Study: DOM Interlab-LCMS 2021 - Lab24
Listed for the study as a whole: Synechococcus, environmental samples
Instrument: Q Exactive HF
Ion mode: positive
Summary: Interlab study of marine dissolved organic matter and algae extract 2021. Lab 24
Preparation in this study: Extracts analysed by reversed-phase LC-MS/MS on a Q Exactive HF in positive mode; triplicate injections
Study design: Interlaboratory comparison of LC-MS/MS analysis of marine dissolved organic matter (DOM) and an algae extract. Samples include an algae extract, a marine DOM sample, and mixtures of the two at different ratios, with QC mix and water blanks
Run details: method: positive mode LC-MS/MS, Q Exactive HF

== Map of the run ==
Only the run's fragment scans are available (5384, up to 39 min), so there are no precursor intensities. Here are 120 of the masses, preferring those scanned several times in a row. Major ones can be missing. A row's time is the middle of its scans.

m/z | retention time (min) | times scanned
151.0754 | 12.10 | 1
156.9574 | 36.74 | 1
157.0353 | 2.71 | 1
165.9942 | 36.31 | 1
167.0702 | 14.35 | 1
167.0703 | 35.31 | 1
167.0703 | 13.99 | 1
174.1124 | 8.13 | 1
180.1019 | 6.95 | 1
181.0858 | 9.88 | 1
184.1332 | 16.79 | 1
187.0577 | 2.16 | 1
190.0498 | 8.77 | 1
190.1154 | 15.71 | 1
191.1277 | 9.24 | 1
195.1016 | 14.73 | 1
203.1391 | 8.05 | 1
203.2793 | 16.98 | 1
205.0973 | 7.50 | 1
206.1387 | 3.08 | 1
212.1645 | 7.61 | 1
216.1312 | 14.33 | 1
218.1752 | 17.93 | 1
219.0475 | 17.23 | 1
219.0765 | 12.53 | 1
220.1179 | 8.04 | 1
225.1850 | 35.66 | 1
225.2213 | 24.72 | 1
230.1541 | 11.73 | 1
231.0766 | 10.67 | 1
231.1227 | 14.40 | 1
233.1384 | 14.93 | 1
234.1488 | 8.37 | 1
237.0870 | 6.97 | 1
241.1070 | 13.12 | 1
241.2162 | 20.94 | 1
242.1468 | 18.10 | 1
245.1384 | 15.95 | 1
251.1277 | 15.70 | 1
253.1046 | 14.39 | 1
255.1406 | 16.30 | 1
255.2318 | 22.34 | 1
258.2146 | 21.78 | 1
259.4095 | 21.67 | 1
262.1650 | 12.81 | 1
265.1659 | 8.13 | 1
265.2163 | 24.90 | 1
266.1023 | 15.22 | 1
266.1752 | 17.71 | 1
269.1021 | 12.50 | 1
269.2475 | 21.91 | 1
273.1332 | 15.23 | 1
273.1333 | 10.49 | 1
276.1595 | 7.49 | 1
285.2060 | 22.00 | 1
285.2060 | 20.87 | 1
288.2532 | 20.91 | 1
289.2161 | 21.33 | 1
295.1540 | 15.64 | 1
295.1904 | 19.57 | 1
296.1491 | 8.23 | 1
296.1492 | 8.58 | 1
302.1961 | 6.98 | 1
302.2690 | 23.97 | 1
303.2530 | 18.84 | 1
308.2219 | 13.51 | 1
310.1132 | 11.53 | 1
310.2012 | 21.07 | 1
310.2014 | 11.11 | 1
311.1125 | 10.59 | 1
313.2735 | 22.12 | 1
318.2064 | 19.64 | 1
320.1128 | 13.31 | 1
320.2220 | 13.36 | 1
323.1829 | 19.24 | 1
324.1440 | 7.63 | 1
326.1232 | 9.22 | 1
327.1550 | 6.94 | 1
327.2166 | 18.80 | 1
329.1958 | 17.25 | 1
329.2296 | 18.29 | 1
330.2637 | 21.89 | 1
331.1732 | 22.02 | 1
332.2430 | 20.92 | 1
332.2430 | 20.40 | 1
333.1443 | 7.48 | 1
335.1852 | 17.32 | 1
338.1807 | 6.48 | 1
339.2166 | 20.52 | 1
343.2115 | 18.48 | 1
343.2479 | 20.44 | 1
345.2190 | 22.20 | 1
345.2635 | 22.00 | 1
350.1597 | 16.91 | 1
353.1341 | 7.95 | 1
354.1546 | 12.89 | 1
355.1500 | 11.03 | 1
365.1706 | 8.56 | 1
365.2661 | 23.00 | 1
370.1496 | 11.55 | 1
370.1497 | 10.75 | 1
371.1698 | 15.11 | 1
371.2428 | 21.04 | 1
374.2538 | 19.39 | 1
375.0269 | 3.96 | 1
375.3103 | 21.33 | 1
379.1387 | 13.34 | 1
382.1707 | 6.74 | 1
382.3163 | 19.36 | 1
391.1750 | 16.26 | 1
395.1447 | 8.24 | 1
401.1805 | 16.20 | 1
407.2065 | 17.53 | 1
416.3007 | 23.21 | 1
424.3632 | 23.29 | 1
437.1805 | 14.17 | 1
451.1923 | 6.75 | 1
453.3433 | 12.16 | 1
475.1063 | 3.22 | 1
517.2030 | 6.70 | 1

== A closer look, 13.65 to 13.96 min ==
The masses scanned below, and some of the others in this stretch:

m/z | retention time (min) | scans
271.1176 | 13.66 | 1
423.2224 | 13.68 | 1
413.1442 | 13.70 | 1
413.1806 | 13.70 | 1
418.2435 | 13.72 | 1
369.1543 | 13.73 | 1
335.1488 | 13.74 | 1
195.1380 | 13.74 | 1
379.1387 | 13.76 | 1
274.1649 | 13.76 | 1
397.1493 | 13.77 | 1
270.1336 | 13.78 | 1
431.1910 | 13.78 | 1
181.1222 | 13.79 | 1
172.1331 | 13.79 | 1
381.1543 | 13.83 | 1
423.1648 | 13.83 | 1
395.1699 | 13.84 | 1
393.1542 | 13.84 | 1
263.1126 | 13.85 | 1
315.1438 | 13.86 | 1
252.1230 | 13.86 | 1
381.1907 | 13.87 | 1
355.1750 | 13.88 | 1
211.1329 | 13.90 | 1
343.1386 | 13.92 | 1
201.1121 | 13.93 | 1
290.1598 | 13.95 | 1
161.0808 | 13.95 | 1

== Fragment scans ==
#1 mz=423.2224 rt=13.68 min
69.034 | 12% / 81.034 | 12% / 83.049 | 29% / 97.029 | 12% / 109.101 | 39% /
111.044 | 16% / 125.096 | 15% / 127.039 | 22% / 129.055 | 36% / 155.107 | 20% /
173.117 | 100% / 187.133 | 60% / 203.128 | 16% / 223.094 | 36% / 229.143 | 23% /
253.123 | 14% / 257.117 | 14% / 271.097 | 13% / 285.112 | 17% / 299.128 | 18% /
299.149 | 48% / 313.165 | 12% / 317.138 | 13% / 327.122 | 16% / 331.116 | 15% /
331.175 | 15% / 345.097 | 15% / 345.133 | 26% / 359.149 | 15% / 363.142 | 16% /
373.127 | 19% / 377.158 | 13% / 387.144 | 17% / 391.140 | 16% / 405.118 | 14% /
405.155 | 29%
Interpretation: C19H35O10+; most likely C19H34O10 as [M+H]+. No structure assigned.

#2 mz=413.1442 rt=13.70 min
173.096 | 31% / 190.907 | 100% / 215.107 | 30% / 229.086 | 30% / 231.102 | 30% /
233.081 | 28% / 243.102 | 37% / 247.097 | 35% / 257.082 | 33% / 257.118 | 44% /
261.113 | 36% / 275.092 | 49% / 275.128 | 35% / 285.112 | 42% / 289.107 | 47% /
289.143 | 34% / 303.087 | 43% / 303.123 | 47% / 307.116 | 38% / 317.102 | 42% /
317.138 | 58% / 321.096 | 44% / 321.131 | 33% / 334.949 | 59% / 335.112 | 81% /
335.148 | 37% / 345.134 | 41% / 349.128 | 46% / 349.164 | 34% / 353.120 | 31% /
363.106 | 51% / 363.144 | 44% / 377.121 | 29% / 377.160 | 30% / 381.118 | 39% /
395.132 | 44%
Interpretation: C19H25O10+; most likely C19H24O10 as [M+H]+. No structure assigned.
Assigned peaks:
- 173.096 = C12H13O+
- 215.107 = C14H15O2+
- 229.086 = C14H13O3+
- 231.102 = C14H15O3+
- 233.081 = C13H13O4+
- 243.102 = C15H15O3+
- 247.097 = C14H15O4+
- 257.118 = C16H17O3+
- 261.113 = C15H17O4+
- 275.092 = C15H15O5+
- 275.128 = C16H19O4+
- 285.112 = C17H17O4+
- 289.107 = C16H17O5+
- 289.143 = C17H21O4+
- 303.087 = C16H15O6+
- 303.123 = C17H19O5+
- 317.102 = C17H17O6+
- 317.138 = C18H21O5+ (CH4O5 lost)
- 321.096 = C16H17O7+ (C3H8O3 lost)
- 335.112 = C17H19O7+ (C2H6O3 lost)
- 349.128 = C18H21O7+ (CH2O2 + H2O lost)
- 381.118 = C18H21O9+ (CH4O lost)

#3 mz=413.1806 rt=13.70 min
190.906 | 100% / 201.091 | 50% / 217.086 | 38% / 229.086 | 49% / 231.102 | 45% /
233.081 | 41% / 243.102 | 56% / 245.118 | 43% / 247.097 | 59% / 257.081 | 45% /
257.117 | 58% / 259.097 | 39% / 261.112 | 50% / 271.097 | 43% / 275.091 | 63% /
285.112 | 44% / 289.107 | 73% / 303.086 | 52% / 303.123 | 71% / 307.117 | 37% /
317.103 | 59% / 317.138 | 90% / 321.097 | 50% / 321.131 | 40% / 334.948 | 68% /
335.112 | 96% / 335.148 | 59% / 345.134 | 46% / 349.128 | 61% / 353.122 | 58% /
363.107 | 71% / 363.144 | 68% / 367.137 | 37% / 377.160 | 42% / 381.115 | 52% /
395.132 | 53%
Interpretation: C20H29O9+; most likely C20H28O9 as [M+H]+. No structure assigned.
Assigned peaks:
- 201.091 = C13H13O2+
- 217.086 = C13H13O3+
- 231.102 = C14H15O3+
- 233.081 = C13H13O4+
- 245.118 = C15H17O3+
- 247.097 = C14H15O4+
- 261.112 = C15H17O4+
- 285.112 = C17H17O4+
- 303.123 = C17H19O5+
- 307.117 = C16H19O6+
- 317.103 = C17H17O6+
- 317.138 = C18H21O5+
- 335.112 = C17H19O7+
- 345.134 = C19H21O6+
- 349.128 = C18H21O7+
- 363.144 = C19H23O7+
- 377.160 = C20H25O7+ (2 H2O lost)

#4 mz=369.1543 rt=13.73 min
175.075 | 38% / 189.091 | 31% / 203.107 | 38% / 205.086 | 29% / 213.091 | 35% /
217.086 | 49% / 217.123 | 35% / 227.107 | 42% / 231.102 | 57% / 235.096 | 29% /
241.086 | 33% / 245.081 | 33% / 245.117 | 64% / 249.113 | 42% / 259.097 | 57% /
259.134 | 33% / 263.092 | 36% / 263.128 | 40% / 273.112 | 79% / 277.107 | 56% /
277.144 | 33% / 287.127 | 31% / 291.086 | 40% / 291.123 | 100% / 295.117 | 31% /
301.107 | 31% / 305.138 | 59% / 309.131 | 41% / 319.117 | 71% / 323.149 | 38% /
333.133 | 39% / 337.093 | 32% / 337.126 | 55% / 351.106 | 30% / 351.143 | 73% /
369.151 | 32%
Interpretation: C18H25O8+; most likely C18H24O8 as [M+H]+. No structure assigned.
Assigned peaks:
- 175.075 = C11H11O2+
- 189.091 = C12H13O2+
- 203.107 = C13H15O2+
- 205.086 = C12H13O3+
- 217.086 = C13H13O3+
- 217.123 = C14H17O2+
- 227.107 = C15H15O2+
- 231.102 = C14H15O3+
- 235.096 = C13H15O4+
- 241.086 = C15H13O3+
- 245.117 = C15H17O3+
- 249.113 = C14H17O4+
- 259.097 = C15H15O4+
- 259.134 = C16H19O3+
- 263.092 = C14H15O5+
- 263.128 = C15H19O4+
- 273.112 = C16H17O4+
- 277.107 = C15H17O5+ (C3H8O3 lost)
- 277.144 = C16H21O4+ (C2H4O4 lost)
- 287.127 = C17H19O4+
- 291.086 = C15H15O6+
- 291.123 = C16H19O5+ (C2H6O3 lost)
- 301.107 = C17H17O5+
- 305.138 = C17H21O5+ (CH2O2 + H2O lost)
- 319.117 = C17H19O6+
- 323.149 = C17H23O6+ (CH2O2 lost)
- 333.133 = C18H21O6+ (2 H2O lost)
- 351.143 = C18H23O7+ (H2O lost)
- 369.151 = precursor

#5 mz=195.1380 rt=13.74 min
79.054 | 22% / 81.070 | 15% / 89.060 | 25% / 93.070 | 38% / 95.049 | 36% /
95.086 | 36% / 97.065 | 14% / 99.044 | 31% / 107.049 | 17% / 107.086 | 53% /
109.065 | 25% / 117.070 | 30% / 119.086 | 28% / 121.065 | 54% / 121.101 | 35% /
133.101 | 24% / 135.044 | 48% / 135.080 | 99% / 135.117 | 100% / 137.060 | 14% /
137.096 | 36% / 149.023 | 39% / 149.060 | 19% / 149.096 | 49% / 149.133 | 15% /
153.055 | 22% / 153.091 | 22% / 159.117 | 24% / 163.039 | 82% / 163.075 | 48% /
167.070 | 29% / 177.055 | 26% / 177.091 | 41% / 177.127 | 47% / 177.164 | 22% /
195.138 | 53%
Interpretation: Composition C12H19O2+; not identified further.
Assigned peaks:
- 79.054 = C6H7+
- 81.070 = C6H9+
- 93.070 = C7H9+
- 95.049 = C6H7O+
- 95.086 = C7H11+
- 97.065 = C6H9O+ (C6H10O lost)
- 99.044 = C5H7O2+ (C7H12 lost)
- 107.049 = C7H7O+ (C5H12O lost)
- 107.086 = C8H11+ (C4H8O2 lost)
- 109.065 = C7H9O+ (C5H10O lost)
- 117.070 = C9H9+
- 119.086 = C9H11+ (C3H8O2 lost)
- 121.065 = C8H9O+ (C4H10O lost)
- 121.101 = C9H13+ (C3H6O2 lost)
- 133.101 = C10H13+ (C2H6O2 lost)
- 135.080 = C9H11O+ (C3H8O lost)
- 135.117 = C10H15+ (C2H4O2 lost)
- 137.060 = C8H9O2+ (C4H10 lost)
- 137.096 = C9H13O+ (C3H6O lost)
- 149.096 = C10H13O+ (C2H6O lost)
- 149.133 = C11H17+ (CH2O2 lost)
- 153.091 = C9H13O2+ (C3H6 lost)
- 159.117 = C12H15+ (2 H2O lost)
- 177.127 = C12H17O+ (H2O lost)
- 195.138 = precursor

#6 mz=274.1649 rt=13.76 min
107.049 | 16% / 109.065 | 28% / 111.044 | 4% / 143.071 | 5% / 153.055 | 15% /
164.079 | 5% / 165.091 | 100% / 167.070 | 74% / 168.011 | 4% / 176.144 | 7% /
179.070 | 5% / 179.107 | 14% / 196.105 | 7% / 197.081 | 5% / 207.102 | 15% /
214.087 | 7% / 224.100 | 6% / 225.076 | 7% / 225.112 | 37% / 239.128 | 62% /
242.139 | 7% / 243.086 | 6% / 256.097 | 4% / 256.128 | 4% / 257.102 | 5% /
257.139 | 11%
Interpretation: C13H24NO5+; most likely C13H20O5 as [M+NH4]+. No structure assigned.
Assigned peaks:
- 107.049 = C7H7O+
- 109.065 = C7H9O+
- 111.044 = C6H7O2+
- 143.071 = C7H11O3+
- 165.091 = C10H13O2+
- 176.144 = C12H18N+
- 179.070 = C10H11O3+
- 179.107 = C11H15O2+
- 197.081 = C10H13O4+
- 207.102 = C12H15O3+
- 225.112 = C12H17O4+
- 239.128 = C13H19O4+ (H2O + NH3 lost)
- 242.139 = C12H20NO4+ (CH4O lost)
- 257.139 = C13H21O5+ (NH3 lost)

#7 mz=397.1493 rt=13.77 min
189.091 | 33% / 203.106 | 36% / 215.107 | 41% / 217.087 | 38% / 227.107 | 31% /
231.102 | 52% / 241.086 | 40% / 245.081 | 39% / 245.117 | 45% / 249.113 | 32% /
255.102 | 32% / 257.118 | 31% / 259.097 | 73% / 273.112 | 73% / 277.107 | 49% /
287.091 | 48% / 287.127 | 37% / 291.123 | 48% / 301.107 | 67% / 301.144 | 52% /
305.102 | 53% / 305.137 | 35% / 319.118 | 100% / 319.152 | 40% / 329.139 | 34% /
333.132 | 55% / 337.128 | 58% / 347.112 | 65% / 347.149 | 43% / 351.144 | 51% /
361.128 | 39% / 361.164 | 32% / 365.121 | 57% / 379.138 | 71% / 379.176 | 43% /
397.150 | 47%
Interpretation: C19H25O9+; most likely C19H24O9 as [M+H]+. No structure assigned.
Assigned peaks:
- 189.091 = C12H13O2+
- 203.106 = C13H15O2+
- 215.107 = C14H15O2+
- 217.087 = C13H13O3+
- 227.107 = C15H15O2+
- 231.102 = C14H15O3+
- 245.081 = C14H13O4+
- 245.117 = C15H17O3+
- 249.113 = C14H17O4+
- 255.102 = C16H15O3+
- 257.118 = C16H17O3+
- 259.097 = C15H15O4+
- 273.112 = C16H17O4+
- 277.107 = C15H17O5+
- 287.091 = C16H15O5+
- 287.127 = C17H19O4+
- 291.123 = C16H19O5+
- 301.107 = C17H17O5+
- 301.144 = C18H21O4+ (CH4O5 lost)
- 305.102 = C16H17O6+ (C3H8O3 lost)
- 319.118 = C17H19O6+ (C2H6O3 lost)
- 337.128 = C17H21O7+ (C2H4O2 lost)
- 347.112 = C18H19O7+
- 351.144 = C18H23O7+ (CH2O2 lost)
- 361.128 = C19H21O7+ (2 H2O lost)
- 397.150 = precursor

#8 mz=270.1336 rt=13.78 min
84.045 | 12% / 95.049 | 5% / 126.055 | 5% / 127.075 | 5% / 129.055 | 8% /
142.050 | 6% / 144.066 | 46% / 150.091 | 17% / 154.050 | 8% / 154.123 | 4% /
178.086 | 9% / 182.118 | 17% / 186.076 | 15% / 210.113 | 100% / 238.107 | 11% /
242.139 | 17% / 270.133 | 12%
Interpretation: Composition C13H20NO5+; not identified further. Class: Carboxylic acids and derivatives.
Assigned peaks:
- 84.045 = C4H6NO+
- 95.049 = C6H7O+
- 126.055 = C6H8NO2+
- 127.075 = C7H11O2+
- 129.055 = C6H9O3+
- 142.050 = C6H8NO3+
- 144.066 = C6H10NO3+
- 150.091 = C9H12NO+
- 154.050 = C7H8NO3+
- 154.123 = C9H16NO+
- 178.086 = C10H12NO2+ (C3H8O3 lost)
- 182.118 = C10H16NO2+ (C3H4O3 lost)
- 186.076 = C8H12NO4+ (C5H8O lost)
- 210.113 = C11H16NO3+ (C2H4O2 lost)
- 238.107 = C12H16NO4+ (CH4O lost)
- 242.139 = C12H20NO4+ (CO lost)
- 270.133 = precursor

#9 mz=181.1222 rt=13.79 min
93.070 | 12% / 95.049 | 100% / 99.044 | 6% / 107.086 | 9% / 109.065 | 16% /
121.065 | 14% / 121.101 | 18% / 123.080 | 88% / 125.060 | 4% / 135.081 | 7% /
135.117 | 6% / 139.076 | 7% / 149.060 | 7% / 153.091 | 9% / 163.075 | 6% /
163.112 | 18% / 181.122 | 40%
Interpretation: Composition C11H17O2+; not identified further.
Assigned peaks:
- 93.070 = C7H9+ (C4H8O2 lost)
- 95.049 = C6H7O+ (C5H10O lost)
- 99.044 = C5H7O2+ (C6H10 lost)
- 107.086 = C8H11+ (C3H6O2 lost)
- 109.065 = C7H9O+ (C4H8O lost)
- 121.065 = C8H9O+ (C3H8O lost)
- 121.101 = C9H13+ (C2H4O2 lost)
- 123.080 = C8H11O+ (C3H6O lost)
- 125.060 = C7H9O2+ (C4H8 lost)
- 135.081 = C9H11O+ (C2H6O lost)
- 135.117 = C10H15+ (CH2O2 lost)
- 139.076 = C8H11O2+ (C3H6 lost)
- 153.091 = C9H13O2+ (C2H4 lost)
- 163.112 = C11H15O+ (H2O lost)
- 181.122 = precursor

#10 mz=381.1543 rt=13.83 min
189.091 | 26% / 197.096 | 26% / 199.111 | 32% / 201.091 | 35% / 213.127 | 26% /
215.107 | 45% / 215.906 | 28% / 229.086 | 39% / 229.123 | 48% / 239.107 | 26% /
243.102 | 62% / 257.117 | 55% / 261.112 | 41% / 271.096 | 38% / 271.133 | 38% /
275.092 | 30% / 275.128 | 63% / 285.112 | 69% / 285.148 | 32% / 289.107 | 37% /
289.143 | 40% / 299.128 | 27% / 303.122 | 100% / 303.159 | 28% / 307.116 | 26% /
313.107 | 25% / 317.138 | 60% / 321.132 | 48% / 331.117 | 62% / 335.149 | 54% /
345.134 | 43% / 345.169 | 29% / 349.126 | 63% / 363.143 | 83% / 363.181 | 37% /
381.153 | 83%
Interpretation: C19H25O8+; most likely C19H24O8 as [M+H]+. No structure assigned.
Assigned peaks:
- 189.091 = C12H13O2+
- 197.096 = C14H13O+
- 199.111 = C14H15O+
- 201.091 = C13H13O2+
- 213.127 = C15H17O+
- 215.107 = C14H15O2+
- 229.086 = C14H13O3+
- 229.123 = C15H17O2+
- 239.107 = C16H15O2+
- 243.102 = C15H15O3+
- 257.117 = C16H17O3+
- 261.112 = C15H17O4+
- 271.096 = C16H15O4+
- 271.133 = C17H19O3+
- 275.092 = C15H15O5+
- 275.128 = C16H19O4+
- 285.112 = C17H17O4+
- 285.148 = C18H21O3+ (CH4O5 lost)
- 289.107 = C16H17O5+ (C3H8O3 lost)
- 289.143 = C17H21O4+ (C2H4O4 lost)
- 299.128 = C18H19O4+
- 303.122 = C17H19O5+ (C2H6O3 lost)
- 303.159 = C18H23O4+ (CH2O4 lost)
- 313.107 = C18H17O5+
- 317.138 = C18H21O5+ (CH2O2 + H2O lost)
- 331.117 = C18H19O6+
- 335.149 = C18H23O6+ (CH2O2 lost)
- 345.134 = C19H21O6+ (2 H2O lost)
- 363.143 = C19H23O7+ (H2O lost)
- 381.153 = precursor

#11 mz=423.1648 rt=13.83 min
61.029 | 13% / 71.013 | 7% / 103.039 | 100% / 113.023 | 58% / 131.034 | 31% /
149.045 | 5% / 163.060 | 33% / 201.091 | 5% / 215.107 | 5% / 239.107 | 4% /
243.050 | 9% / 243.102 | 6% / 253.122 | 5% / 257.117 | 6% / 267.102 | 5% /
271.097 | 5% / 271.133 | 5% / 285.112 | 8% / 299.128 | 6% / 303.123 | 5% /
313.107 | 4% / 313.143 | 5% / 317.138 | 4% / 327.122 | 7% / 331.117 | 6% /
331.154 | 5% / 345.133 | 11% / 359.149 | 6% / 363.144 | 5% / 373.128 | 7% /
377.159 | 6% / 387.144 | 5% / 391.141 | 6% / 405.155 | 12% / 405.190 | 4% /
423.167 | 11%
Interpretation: C21H27O9+; most likely C21H26O9 as [M+H]+. No structure assigned.
Assigned peaks:
- 61.029 = C2H5O2+
- 71.013 = C3H3O2+
- 103.039 = C4H7O3+
- 113.023 = C5H5O3+
- 131.034 = C5H7O4+
- 149.045 = C5H9O5+
- 163.060 = C6H11O5+
- 201.091 = C13H13O2+
- 215.107 = C14H15O2+
- 239.107 = C16H15O2+
- 243.050 = C10H11O7+
- 243.102 = C15H15O3+
- 253.122 = C17H17O2+
- 257.117 = C16H17O3+
- 271.097 = C16H15O4+
- 271.133 = C17H19O3+
- 285.112 = C17H17O4+
- 299.128 = C18H19O4+
- 303.123 = C17H19O5+
- 313.107 = C18H17O5+
- 313.143 = C19H21O4+
- 317.138 = C18H21O5+
- 327.122 = C19H19O5+
- 331.117 = C18H19O6+ (C3H8O3 lost)
- 331.154 = C19H23O5+ (C2H4O4 lost)
- 345.133 = C19H21O6+ (C2H6O3 lost)
- 359.149 = C20H23O6+ (CH2O2 + H2O lost)
- 363.144 = C19H23O7+ (C2H4O2 lost)
- 373.128 = C20H21O7+
- 377.159 = C20H25O7+ (CH2O2 lost)
- 387.144 = C21H23O7+ (2 H2O lost)
- 405.155 = C21H25O8+ (H2O lost)
- 423.167 = precursor

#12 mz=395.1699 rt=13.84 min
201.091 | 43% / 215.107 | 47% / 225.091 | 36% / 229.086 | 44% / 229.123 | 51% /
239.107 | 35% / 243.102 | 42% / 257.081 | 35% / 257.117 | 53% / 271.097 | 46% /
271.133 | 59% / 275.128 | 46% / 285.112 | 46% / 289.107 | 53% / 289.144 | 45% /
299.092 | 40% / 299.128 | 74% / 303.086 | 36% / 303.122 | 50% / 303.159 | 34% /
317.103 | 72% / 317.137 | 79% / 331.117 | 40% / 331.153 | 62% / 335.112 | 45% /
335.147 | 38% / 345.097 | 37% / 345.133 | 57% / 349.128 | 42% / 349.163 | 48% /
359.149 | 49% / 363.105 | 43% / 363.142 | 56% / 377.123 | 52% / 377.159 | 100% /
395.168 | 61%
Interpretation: C20H27O8+; most likely C20H26O8 as [M+H]+. No structure assigned.
Assigned peaks:
- 201.091 = C13H13O2+
- 215.107 = C14H15O2+
- 229.086 = C14H13O3+
- 229.123 = C15H17O2+
- 243.102 = C15H15O3+
- 257.117 = C16H17O3+
- 271.133 = C17H19O3+
- 275.128 = C16H19O4+
- 285.112 = C17H17O4+
- 289.107 = C16H17O5+
- 289.144 = C17H21O4+
- 299.092 = C17H15O5+
- 299.128 = C18H19O4+
- 303.122 = C17H19O5+ (C3H8O3 lost)
- 303.159 = C18H23O4+ (C2H4O4 lost)
- 317.103 = C17H17O6+
- 331.117 = C18H19O6+
- 331.153 = C19H23O5+ (CH2O2 + H2O lost)
- 335.112 = C17H19O7+ (C3H8O lost)
- 345.133 = C19H21O6+
- 349.128 = C18H21O7+ (C2H6O lost)
- 359.149 = C20H23O6+ (2 H2O lost)
- 377.159 = C20H25O7+ (H2O lost)
- 395.168 = precursor

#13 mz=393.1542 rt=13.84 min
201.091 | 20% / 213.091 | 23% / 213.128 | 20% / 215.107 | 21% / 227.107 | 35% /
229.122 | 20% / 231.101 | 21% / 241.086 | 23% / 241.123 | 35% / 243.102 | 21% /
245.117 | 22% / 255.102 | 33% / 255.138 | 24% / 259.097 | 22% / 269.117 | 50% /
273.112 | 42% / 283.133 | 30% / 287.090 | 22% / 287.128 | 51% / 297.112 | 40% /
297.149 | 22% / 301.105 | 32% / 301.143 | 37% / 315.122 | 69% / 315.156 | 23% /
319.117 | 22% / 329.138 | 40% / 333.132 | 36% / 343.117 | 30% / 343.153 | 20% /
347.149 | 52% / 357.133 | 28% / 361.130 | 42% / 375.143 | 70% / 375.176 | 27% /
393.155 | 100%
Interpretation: C20H25O8+; most likely C20H24O8 as [M+H]+. No structure assigned.
Assigned peaks:
- 201.091 = C13H13O2+
- 213.091 = C14H13O2+
- 213.128 = C15H17O+
- 215.107 = C14H15O2+
- 227.107 = C15H15O2+
- 229.122 = C15H17O2+
- 231.101 = C14H15O3+
- 241.086 = C15H13O3+
- 241.123 = C16H17O2+
- 243.102 = C15H15O3+
- 245.117 = C15H17O3+
- 255.102 = C16H15O3+
- 255.138 = C17H19O2+
- 259.097 = C15H15O4+
- 269.117 = C17H17O3+
- 273.112 = C16H17O4+
- 283.133 = C18H19O3+
- 287.128 = C17H19O4+
- 297.112 = C18H17O4+
- 297.149 = C19H21O3+ (CH4O5 lost)
- 301.143 = C18H21O4+ (C2H4O4 lost)
- 315.122 = C18H19O5+ (C2H6O3 lost)
- 329.138 = C19H21O5+ (CH2O2 + H2O lost)
- 343.117 = C19H19O6+
- 347.149 = C19H23O6+ (CH2O2 lost)
- 357.133 = C20H21O6+ (2 H2O lost)
- 375.143 = C20H23O7+ (H2O lost)
- 393.155 = precursor

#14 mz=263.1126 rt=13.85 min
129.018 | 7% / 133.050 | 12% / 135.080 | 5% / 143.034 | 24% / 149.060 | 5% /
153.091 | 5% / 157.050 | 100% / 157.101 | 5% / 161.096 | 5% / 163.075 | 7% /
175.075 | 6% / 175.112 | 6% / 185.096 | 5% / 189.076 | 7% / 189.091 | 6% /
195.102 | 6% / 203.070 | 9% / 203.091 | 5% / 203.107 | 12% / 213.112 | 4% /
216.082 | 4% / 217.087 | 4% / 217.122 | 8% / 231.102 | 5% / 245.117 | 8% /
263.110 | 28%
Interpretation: C11H19O7+; most likely C11H18O7 as [M+H]+. No structure assigned. Class: Carboxylic acids and derivatives.
Assigned peaks:
- 129.018 = C5H5O4+
- 133.050 = C5H9O4+
- 135.080 = C9H11O+
- 143.034 = C6H7O4+
- 149.060 = C9H9O2+
- 153.091 = C9H13O2+
- 157.050 = C7H9O4+
- 163.075 = C10H11O2+
- 189.076 = C8H13O5+ (C3H6O2 lost)
- 203.091 = C9H15O5+ (C2H4O2 lost)
- 263.110 = precursor

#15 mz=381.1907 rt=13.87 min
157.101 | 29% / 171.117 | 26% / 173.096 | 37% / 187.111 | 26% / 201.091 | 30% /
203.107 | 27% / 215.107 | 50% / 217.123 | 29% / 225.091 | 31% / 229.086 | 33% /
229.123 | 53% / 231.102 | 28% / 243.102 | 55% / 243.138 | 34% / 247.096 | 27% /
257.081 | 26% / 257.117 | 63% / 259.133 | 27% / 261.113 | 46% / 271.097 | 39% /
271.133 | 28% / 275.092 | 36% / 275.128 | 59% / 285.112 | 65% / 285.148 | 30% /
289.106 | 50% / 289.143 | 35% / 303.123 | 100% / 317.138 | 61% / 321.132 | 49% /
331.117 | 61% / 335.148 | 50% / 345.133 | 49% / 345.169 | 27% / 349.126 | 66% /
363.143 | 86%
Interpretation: C20H29O7+; most likely C20H28O7 as [M+H]+. No structure assigned.
Assigned peaks:
- 157.101 = C12H13+
- 171.117 = C13H15+
- 173.096 = C12H13O+
- 187.111 = C13H15O+
- 201.091 = C13H13O2+
- 203.107 = C13H15O2+
- 215.107 = C14H15O2+
- 217.123 = C14H17O2+
- 229.123 = C15H17O2+
- 231.102 = C14H15O3+
- 243.138 = C16H19O2+
- 247.096 = C14H15O4+
- 259.133 = C16H19O3+
- 261.113 = C15H17O4+
- 271.133 = C17H19O3+
- 275.128 = C16H19O4+
- 285.112 = C17H17O4+
- 285.148 = C18H21O3+
- 289.143 = C17H21O4+ (C3H8O3 lost)
- 303.123 = C17H19O5+
- 317.138 = C18H21O5+
- 335.148 = C18H23O6+ (C2H6O lost)
- 345.169 = C20H25O5+ (2 H2O lost)

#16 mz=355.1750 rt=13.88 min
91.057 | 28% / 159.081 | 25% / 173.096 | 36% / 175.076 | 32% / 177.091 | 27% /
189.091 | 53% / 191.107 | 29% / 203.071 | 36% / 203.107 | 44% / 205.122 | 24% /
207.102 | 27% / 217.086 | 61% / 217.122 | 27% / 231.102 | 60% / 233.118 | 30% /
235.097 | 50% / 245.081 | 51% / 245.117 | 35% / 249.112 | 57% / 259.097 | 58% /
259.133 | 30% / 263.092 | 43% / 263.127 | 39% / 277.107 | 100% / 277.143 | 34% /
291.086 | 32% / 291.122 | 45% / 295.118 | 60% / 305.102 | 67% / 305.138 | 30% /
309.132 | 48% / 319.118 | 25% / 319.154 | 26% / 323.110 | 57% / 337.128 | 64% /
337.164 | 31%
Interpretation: C18H27O7+; most likely C18H26O7 as [M+H]+. No structure assigned.
Assigned peaks:
- 159.081 = C11H11O+
- 173.096 = C12H13O+
- 175.076 = C11H11O2+
- 177.091 = C11H13O2+
- 189.091 = C12H13O2+
- 191.107 = C12H15O2+
- 203.107 = C13H15O2+
- 205.122 = C13H17O2+
- 207.102 = C12H15O3+
- 217.122 = C14H17O2+
- 233.118 = C14H17O3+
- 235.097 = C13H15O4+
- 245.117 = C15H17O3+
- 249.112 = C14H17O4+
- 259.097 = C15H15O4+
- 259.133 = C16H19O3+
- 263.127 = C15H19O4+ (C3H8O3 lost)
- 277.107 = C15H17O5+
- 277.143 = C16H21O4+ (C2H6O3 lost)
- 291.122 = C16H19O5+
- 295.118 = C15H19O6+ (C3H8O lost)
- 305.138 = C17H21O5+
- 319.154 = C18H23O5+ (2 H2O lost)

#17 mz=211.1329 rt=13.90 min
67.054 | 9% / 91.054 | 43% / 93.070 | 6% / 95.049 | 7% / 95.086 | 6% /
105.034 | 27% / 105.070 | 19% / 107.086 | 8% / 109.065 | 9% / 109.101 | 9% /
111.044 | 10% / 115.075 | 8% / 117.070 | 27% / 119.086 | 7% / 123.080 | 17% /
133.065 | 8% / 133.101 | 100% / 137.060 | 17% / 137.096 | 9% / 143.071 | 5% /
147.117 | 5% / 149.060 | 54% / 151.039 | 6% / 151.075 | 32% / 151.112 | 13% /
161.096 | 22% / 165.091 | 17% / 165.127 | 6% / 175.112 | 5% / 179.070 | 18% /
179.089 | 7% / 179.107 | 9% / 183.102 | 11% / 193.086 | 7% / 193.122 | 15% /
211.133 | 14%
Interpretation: Composition C12H19O3+; not identified further.
Assigned peaks:
- 67.054 = C5H7+
- 91.054 = C7H7+
- 93.070 = C7H9+
- 95.049 = C6H7O+
- 95.086 = C7H11+
- 105.034 = C7H5O+
- 105.070 = C8H9+
- 107.086 = C8H11+
- 109.065 = C7H9O+
- 109.101 = C8H13+
- 111.044 = C6H7O2+
- 115.075 = C6H11O2+ (C6H8O lost)
- 117.070 = C9H9+
- 119.086 = C9H11+ (C3H8O3 lost)
- 123.080 = C8H11O+ (C4H8O2 lost)
- 133.065 = C9H9O+
- 133.101 = C10H13+ (C2H6O3 lost)
- 137.060 = C8H9O2+ (C4H10O lost)
- 137.096 = C9H13O+ (C3H6O2 lost)
- 143.071 = C7H11O3+ (C5H8 lost)
- 147.117 = C11H15+ (CH2O2 + H2O lost)
- 149.060 = C9H9O2+
- 151.075 = C9H11O2+ (C3H8O lost)
- 151.112 = C10H15O+ (C2H4O2 lost)
- 161.096 = C11H13O+
- 165.091 = C10H13O2+ (C2H6O lost)
- 165.127 = C11H17O+ (CH2O2 lost)
- 175.112 = C12H15O+ (2 H2O lost)
- 179.107 = C11H15O2+ (CH4O lost)
- 183.102 = C10H15O3+ (C2H4 lost)
- 193.122 = C12H17O2+ (H2O lost)
- 211.133 = precursor

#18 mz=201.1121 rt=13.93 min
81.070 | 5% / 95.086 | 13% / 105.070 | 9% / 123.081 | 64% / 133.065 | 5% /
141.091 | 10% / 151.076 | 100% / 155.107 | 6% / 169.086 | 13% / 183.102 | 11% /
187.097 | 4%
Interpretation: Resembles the [M+H]+ spectrum of Cantharidin (CC12C(=O)OC(=O)C1(C)C1CCC2O1, m/z 197.0808); the precursor differs by +H4. Formula C10H16O4, [M+H]+. Treat the relationship as a lead only.
Assigned peaks:
- 81.070 = C6H9+
- 95.086 = C7H11+
- 105.070 = C8H9+
- 123.081 = C8H11O+ (C2H6O3 lost)
- 133.065 = C9H9O+
- 141.091 = C8H13O2+ (C2H4O2 lost)
- 151.076 = C9H11O2+
- 155.107 = C9H15O2+ (CH2O2 lost)
- 169.086 = C9H13O3+ (CH4O lost)
- 183.102 = C10H15O3+ (H2O lost)

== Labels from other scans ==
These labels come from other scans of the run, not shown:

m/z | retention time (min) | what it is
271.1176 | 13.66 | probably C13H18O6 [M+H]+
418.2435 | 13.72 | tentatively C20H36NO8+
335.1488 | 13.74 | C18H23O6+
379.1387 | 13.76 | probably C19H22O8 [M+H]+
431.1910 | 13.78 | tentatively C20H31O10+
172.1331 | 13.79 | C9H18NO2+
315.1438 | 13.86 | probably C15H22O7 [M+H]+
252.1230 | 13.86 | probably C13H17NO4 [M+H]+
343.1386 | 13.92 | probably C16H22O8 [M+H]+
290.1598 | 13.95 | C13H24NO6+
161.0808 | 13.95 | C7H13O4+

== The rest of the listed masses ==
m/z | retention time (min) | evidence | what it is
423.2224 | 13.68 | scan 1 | probably C19H34O10 [M+H]+
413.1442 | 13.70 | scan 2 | probably C19H24O10 [M+H]+
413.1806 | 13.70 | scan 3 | probably C20H28O9 [M+H]+
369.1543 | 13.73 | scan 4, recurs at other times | probably C18H24O8 [M+H]+ (perhaps background, or a peak's tail)
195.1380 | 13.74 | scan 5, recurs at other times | C12H19O2+ (perhaps background, or a peak's tail)
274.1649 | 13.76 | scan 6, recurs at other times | probably C13H20O5 [M+NH4]+ (perhaps background, or a peak's tail)
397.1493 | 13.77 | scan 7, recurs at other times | probably C19H24O9 [M+H]+ (perhaps background, or a peak's tail)
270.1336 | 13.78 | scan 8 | C13H20NO5+
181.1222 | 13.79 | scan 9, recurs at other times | C11H17O2+ (perhaps background, or a peak's tail)
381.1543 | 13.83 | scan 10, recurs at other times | probably C19H24O8 [M+H]+ (perhaps background, or a peak's tail)
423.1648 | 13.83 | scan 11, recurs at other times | probably C21H26O9 [M+H]+ (perhaps background, or a peak's tail)
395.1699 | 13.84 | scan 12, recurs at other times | probably C20H26O8 [M+H]+ (perhaps background, or a peak's tail)
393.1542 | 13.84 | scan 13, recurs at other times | probably C20H24O8 [M+H]+ (perhaps background, or a peak's tail)
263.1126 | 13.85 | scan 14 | probably C11H18O7 [M+H]+
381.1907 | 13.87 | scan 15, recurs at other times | probably C20H28O7 [M+H]+ (perhaps background, or a peak's tail)
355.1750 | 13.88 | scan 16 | probably C18H26O7 [M+H]+
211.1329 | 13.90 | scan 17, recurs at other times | C12H19O3+ (perhaps background, or a peak's tail)
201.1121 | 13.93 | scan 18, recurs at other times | probably C10H16O4 [M+H]+ (perhaps background, or a peak's tail)